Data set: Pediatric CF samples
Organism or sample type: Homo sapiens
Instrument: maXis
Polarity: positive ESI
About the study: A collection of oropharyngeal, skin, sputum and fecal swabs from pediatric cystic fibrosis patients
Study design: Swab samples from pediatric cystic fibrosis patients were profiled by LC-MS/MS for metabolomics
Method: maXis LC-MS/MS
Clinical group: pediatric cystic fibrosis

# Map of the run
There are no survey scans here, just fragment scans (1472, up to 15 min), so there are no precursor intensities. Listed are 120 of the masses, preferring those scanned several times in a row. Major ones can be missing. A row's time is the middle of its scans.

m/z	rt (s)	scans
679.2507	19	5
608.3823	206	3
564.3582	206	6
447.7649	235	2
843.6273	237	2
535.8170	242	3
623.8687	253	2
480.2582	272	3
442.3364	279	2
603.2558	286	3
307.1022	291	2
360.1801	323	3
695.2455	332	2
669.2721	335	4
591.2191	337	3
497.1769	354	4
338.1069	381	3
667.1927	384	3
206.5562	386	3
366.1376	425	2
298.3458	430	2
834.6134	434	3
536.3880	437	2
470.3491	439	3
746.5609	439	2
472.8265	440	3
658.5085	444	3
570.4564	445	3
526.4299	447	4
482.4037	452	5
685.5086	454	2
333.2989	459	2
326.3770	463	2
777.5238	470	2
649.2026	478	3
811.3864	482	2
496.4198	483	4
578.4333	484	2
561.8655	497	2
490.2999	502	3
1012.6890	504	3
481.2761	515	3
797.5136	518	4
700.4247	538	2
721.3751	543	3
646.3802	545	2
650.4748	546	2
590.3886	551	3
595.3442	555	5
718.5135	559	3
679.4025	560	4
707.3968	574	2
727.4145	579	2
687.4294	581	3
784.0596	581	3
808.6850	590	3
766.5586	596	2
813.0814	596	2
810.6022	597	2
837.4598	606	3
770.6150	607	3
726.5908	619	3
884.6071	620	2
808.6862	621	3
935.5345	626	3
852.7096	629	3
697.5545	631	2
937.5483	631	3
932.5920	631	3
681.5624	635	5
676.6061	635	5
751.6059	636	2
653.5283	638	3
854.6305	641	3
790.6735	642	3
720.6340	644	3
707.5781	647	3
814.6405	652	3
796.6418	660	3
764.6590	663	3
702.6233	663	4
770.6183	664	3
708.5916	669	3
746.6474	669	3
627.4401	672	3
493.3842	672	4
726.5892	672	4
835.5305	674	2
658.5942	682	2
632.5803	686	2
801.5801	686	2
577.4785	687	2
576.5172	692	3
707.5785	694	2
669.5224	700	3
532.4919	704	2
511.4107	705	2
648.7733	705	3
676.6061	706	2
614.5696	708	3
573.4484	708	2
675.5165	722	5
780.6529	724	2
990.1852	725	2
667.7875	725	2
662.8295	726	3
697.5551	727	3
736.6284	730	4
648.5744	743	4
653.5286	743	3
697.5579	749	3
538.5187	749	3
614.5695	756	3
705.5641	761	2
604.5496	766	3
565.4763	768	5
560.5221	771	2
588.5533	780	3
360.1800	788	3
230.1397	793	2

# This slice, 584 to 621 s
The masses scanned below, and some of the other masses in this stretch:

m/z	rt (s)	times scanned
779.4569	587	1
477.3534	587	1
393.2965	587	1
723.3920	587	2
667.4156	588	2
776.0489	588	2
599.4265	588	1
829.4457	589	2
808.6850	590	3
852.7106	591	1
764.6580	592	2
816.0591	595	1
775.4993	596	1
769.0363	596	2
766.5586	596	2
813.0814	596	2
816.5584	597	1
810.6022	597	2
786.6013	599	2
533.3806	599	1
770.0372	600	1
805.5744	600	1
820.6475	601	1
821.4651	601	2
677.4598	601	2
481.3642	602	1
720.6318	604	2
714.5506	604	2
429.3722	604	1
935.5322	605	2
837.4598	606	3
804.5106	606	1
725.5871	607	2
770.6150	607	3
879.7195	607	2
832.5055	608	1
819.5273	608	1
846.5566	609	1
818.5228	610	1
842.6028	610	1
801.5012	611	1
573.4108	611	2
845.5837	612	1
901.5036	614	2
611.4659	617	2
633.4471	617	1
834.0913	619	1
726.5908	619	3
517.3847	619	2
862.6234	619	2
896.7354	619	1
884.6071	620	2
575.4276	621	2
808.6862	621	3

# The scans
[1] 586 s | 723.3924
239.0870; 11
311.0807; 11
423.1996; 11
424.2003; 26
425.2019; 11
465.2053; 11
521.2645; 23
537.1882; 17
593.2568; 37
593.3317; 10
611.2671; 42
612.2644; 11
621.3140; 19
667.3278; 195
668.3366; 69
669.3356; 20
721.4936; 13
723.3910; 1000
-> Ion formula probably C38H52N8NaO5+. Estimated probability 0.57.
Assigned peaks: 465.2053 = C31H29O4+; 593.2568 = C30H34N8NaO4+ (C8H18O lost); 611.2671 = C30H36N8NaO5+ (C8H16 lost); 667.3278 = C34H44N8NaO5+ (C4H8 lost); 668.3366 = C34H45N8NaO5+•; 723.3910 = C38H52N8NaO5+ precursor

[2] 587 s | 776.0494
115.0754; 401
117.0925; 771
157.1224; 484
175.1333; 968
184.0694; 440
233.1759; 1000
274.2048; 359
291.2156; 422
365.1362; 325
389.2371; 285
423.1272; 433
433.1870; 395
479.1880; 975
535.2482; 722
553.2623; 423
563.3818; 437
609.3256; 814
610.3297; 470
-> Small ions: 157.1224 C9H17O2+, 115.0754 C6H11O2+.

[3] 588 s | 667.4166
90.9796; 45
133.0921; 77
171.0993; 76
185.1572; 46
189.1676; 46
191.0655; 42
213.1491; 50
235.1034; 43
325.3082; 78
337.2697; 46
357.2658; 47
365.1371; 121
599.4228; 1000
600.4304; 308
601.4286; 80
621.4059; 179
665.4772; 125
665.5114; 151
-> Ion formula probably C38H60NaO8+. This scan alone may not settle the call.

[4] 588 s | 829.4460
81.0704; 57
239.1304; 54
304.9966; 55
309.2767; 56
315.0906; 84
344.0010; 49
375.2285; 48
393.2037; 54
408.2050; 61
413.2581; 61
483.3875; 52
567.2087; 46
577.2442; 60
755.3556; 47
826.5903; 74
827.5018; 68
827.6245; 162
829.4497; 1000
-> Small ions: 81.0704 C6H9+.

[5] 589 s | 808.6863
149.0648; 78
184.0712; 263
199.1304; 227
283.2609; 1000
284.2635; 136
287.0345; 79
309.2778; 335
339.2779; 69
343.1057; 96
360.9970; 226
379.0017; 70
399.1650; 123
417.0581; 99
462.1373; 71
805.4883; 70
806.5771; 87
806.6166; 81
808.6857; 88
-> Tentatively CCCCCCCCCCCCCCCC(=O)OCCOCCOCCOCCOCCOCCOCCOCCOCCCCCCCCCCCCC or a related isomer (C45H90O10, [M+NH4]+). This scan alone may not settle the call. Estimated probability 0.70.
Assigned peaks: 283.2609 = C18H35O2+; 309.2778 = C20H37O2+; 808.6857 = C45H94NO10+ precursor

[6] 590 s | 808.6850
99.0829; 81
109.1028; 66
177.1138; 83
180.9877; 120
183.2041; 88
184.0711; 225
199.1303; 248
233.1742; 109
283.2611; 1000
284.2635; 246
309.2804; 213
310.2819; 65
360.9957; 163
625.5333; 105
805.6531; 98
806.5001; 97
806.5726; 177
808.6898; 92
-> Ion formula probably C45H94NO10+. This scan alone may not settle the call.

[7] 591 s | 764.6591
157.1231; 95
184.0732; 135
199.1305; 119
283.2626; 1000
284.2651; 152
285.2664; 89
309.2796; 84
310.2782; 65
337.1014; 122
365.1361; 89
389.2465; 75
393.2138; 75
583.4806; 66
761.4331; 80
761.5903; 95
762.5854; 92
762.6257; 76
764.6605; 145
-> Ion formula probably C43H90NO9+. This scan alone may not settle the call. Estimated probability 0.72.
Assigned peaks: 283.2626 = C18H35O2+; 764.6605 = C43H90NO9+ precursor
Chance of each structure for C43H86O9 [M+NH4]+: CCCCCCCCCCCCCCCC(=O)OCCOCCOCCOCCOCCOCCOCCOCCCCCCCCCCCCC (0.34); other (0.66)

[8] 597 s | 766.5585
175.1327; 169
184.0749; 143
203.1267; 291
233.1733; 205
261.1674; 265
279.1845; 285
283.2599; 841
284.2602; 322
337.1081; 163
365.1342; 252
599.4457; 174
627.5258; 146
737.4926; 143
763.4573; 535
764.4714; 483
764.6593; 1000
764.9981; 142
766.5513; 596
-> No confident match or formula.

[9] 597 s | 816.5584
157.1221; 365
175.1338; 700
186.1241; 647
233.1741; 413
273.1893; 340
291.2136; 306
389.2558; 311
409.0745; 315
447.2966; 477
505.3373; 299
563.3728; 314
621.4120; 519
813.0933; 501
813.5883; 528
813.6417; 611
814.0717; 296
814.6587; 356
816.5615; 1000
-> Small ions: 157.1221 C9H17O2+.

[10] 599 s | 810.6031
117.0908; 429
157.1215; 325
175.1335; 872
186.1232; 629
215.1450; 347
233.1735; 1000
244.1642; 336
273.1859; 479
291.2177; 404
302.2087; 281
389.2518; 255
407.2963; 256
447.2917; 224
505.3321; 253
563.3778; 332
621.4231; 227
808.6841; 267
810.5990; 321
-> Ion formula probably C46H85NO8P+. This scan alone may not settle the call.

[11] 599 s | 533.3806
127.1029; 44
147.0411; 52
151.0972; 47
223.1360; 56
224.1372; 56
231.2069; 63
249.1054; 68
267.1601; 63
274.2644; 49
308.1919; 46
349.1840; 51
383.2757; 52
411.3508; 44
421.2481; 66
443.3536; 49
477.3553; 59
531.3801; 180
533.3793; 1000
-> Ion formula probably C30H54NaO6+. This ion alone may not settle the call.

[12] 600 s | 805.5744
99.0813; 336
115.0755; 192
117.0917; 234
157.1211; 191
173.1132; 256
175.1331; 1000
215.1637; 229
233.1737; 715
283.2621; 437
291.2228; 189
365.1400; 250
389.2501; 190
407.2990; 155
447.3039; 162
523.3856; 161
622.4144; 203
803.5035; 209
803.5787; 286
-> Small ions: 115.0755 C6H11O2+.

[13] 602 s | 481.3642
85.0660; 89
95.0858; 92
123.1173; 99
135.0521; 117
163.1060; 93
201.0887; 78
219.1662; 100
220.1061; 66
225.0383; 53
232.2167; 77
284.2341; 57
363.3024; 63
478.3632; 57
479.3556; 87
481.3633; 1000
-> Ion formula probably C30H50NaO3+. This ion alone may not settle the call.

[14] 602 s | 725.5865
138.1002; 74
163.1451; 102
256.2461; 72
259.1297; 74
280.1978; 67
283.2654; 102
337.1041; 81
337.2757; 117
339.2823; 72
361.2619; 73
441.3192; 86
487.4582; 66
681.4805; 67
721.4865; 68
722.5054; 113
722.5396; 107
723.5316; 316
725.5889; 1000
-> Ion formula probably C41H82NaO8+. This ion alone may not settle the call.

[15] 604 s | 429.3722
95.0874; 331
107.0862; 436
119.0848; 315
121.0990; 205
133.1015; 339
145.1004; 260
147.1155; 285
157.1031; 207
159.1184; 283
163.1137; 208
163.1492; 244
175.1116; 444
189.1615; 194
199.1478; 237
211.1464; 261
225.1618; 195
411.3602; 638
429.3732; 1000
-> Composition C29H49O2+; not identified further.

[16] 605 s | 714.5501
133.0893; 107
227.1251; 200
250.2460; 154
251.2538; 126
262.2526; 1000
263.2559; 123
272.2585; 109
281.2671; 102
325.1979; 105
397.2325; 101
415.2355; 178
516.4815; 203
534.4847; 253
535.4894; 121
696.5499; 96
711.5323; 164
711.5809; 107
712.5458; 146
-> Likely the lipid HexCer 34:2;O3 (C40H75NO9, [M+H]+).

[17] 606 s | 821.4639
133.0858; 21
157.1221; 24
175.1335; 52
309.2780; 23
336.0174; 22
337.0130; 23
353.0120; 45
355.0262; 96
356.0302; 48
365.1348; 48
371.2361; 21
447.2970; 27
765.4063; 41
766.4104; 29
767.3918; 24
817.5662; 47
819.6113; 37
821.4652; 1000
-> Ion formula probably C42H70NaO14+.

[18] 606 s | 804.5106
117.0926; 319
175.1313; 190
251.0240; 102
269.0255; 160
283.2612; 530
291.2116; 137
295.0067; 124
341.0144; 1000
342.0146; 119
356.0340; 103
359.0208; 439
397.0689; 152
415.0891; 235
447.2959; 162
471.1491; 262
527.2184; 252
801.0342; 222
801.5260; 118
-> Unassigned.

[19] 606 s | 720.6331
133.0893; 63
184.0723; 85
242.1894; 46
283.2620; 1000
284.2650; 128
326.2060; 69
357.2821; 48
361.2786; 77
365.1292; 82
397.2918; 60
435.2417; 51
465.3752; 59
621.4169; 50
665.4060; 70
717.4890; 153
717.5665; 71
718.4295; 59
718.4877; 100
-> Tentatively CCCCCCCCCCCCCCCC(=O)OCCOCCOCCOCCOCCOCCOCCCCCCCCCCCCC or a related isomer (C41H82O8, [M+NH4]+). This scan alone may not settle the call. Estimated probability 0.59.
Assigned peaks: 242.1894 = C17H24N+; 283.2620 = C18H35O2+; 465.3752 = C25H53O7+

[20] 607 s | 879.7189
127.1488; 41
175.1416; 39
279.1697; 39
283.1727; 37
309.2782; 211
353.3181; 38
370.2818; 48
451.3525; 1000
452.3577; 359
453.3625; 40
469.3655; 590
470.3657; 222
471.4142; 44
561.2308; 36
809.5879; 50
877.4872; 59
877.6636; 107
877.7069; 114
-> Ion formula probably C58H96NaO4+. This scan alone may not settle the call. Estimated probability 0.87.
Assigned peaks: 309.2782 = C20H37O2+; 451.3525 = C29H48NaO2+; 471.4142 = C30H56NaO2+

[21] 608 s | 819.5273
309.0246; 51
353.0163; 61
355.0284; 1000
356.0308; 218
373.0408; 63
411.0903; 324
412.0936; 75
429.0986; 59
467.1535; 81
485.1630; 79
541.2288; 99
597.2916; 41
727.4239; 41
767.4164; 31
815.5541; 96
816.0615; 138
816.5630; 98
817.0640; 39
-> Ion formula probably C42H76NO14+. The selected precursor is its M+1 isotope peak. Estimated probability 0.57.

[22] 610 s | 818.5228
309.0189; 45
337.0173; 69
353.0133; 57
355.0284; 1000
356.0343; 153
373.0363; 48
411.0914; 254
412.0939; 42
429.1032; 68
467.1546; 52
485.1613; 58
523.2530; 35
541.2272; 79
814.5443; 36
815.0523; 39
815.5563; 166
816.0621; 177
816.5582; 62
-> Ion formula probably C42H76NO14+. This ion alone may not settle the call. Estimated probability 0.80.
Assigned peaks: 337.0173 = C14H9O10+; 353.0133 = C14H9O11+; 355.0284 = C14H11O11+; 411.0914 = C18H19O11+; 429.1032 = C18H21O12+

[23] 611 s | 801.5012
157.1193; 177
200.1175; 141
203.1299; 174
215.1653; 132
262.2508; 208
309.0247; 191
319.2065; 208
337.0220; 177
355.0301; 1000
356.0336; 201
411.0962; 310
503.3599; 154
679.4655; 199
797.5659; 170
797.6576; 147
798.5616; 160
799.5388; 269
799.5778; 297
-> Ion formula probably C42H73O14+. This scan alone may not settle the call.

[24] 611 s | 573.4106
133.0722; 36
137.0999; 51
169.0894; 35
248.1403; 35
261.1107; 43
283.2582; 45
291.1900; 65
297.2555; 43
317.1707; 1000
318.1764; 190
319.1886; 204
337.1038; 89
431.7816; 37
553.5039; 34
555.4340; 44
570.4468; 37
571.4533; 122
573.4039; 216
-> Ion formula probably C33H58NaO6+. This scan alone may not settle the call. Estimated probability 0.79.
Assigned peaks: 261.1107 = C15H17O4+; 317.1707 = C17H26NaO4+

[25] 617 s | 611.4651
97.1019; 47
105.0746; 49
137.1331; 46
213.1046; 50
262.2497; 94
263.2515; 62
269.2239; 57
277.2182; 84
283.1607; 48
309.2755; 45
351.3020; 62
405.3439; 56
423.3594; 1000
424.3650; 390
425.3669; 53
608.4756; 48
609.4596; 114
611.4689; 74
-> Ion formula probably C39H63O5+. This scan alone may not settle the call. Estimated probability 0.82.
Assigned peaks: 97.1019 = C7H13+; 351.3020 = C26H39+; 423.3594 = C30H47O+ (C9H16O4 lost); 611.4689 = C39H63O5+ precursor

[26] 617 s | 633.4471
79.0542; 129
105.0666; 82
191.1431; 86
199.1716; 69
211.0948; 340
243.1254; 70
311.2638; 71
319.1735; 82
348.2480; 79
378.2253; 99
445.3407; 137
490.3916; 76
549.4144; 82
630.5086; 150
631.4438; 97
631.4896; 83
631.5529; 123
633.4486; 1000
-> Ion formula probably C39H62NaO5+. This ion alone may not settle the call.

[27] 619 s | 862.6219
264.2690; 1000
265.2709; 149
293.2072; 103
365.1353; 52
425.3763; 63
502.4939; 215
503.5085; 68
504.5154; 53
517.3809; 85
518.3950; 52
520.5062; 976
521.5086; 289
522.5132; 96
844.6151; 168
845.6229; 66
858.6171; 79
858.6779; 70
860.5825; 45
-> A weak lead: Hex2Cer 34:1;O2, C46H87NO13, [M+H]+. Estimated probability 0.59.
Assigned peaks: 264.2690 = C18H34N+; 425.3763 = C30H49O+; 520.5062 = C34H66NO2+; 844.6151 = C46H86NO12+ (H2O lost)

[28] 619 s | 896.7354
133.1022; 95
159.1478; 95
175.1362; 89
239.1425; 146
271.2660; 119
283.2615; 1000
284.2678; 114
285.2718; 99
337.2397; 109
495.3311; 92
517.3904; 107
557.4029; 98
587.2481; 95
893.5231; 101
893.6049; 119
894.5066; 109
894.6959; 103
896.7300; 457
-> Unassigned.

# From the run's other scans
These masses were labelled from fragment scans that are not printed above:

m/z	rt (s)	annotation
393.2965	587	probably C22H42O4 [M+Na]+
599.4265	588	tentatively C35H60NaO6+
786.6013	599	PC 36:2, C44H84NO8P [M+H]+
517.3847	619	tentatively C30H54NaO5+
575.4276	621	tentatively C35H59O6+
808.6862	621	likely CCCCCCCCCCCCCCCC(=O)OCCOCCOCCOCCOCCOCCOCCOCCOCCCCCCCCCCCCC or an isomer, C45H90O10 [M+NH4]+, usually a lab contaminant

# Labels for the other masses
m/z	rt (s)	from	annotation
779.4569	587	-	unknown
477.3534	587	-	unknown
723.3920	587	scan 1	tentatively C38H52N8NaO5+
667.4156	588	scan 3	tentatively C38H60NaO8+
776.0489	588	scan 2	unknown
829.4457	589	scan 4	unknown
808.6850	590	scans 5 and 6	tentatively CCCCCCCCCCCCCCCC(=O)OCCOCCOCCOCCOCCOCCOCCOCCOCCCCCCCCCCCCC or an isomer, C45H90O10 [M+NH4]+, usually a lab contaminant
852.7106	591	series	probably a PEG-type polymer or detergent, one of a series with steps of C2H4O
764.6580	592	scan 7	tentatively C43H90NO9+, in a PEG-type series, so probably a contaminant
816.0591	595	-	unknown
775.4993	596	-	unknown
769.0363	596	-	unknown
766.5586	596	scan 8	unknown
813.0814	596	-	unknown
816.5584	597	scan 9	unknown
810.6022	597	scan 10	tentatively C46H85NO8P+
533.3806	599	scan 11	tentatively C30H54NaO6+
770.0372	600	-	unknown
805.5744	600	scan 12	unknown
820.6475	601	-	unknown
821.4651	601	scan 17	tentatively C42H70NaO14+
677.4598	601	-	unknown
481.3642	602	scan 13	tentatively C30H50NaO3+
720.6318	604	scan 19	tentatively CCCCCCCCCCCCCCCC(=O)OCCOCCOCCOCCOCCOCCOCCCCCCCCCCCCC or an isomer, C41H82O8 [M+NH4]+, usually a lab contaminant
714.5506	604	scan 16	likely HexCer 34:2;O3, C40H75NO9 [M+H]+
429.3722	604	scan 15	probably C29H49O2+
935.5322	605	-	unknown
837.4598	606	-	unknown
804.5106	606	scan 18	unknown
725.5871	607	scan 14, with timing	probably [M+Na]+ of the molecule that gives 720.6318 (C41H82O8), usually a lab contaminant
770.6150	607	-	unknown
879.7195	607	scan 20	tentatively C58H96NaO4+
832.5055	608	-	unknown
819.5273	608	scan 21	perhaps an isotope peak of C42H76NO14+
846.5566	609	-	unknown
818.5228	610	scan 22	tentatively C42H76NO14+
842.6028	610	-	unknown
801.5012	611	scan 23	tentatively C42H73O14+
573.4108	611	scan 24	tentatively C33H58NaO6+
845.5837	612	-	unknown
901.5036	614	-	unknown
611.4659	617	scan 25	tentatively C39H63O5+
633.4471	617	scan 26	tentatively C39H62NaO5+
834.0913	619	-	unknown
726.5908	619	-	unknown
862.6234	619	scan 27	tentatively Hex2Cer 34:1;O2, C46H87NO13 [M+H]+
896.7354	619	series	probably a PEG-type polymer or detergent, one of a series with steps of C2H4O
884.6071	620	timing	probably [M+Na]+ of the molecule that gives 862.6234 (tentatively Hex2Cer 34:1;O2)

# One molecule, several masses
- At 604 s, 2 masses probably come from one molecule, tentatively CCCCCCCCCCCCCCCC(=O)OCCOCCOCCOCCOCCOCCOCCCCCCCCCCCCC or an isomer (C41H82O8), usually a lab contaminant: 720.6318 [M+NH4]+ and 725.5871 [M+Na]+.
- At 619 s, 2 masses probably come from one molecule, tentatively Hex2Cer 34:1;O2 (C46H87NO13): 862.6234 [M+H]+ and 884.6071 [M+Na]+.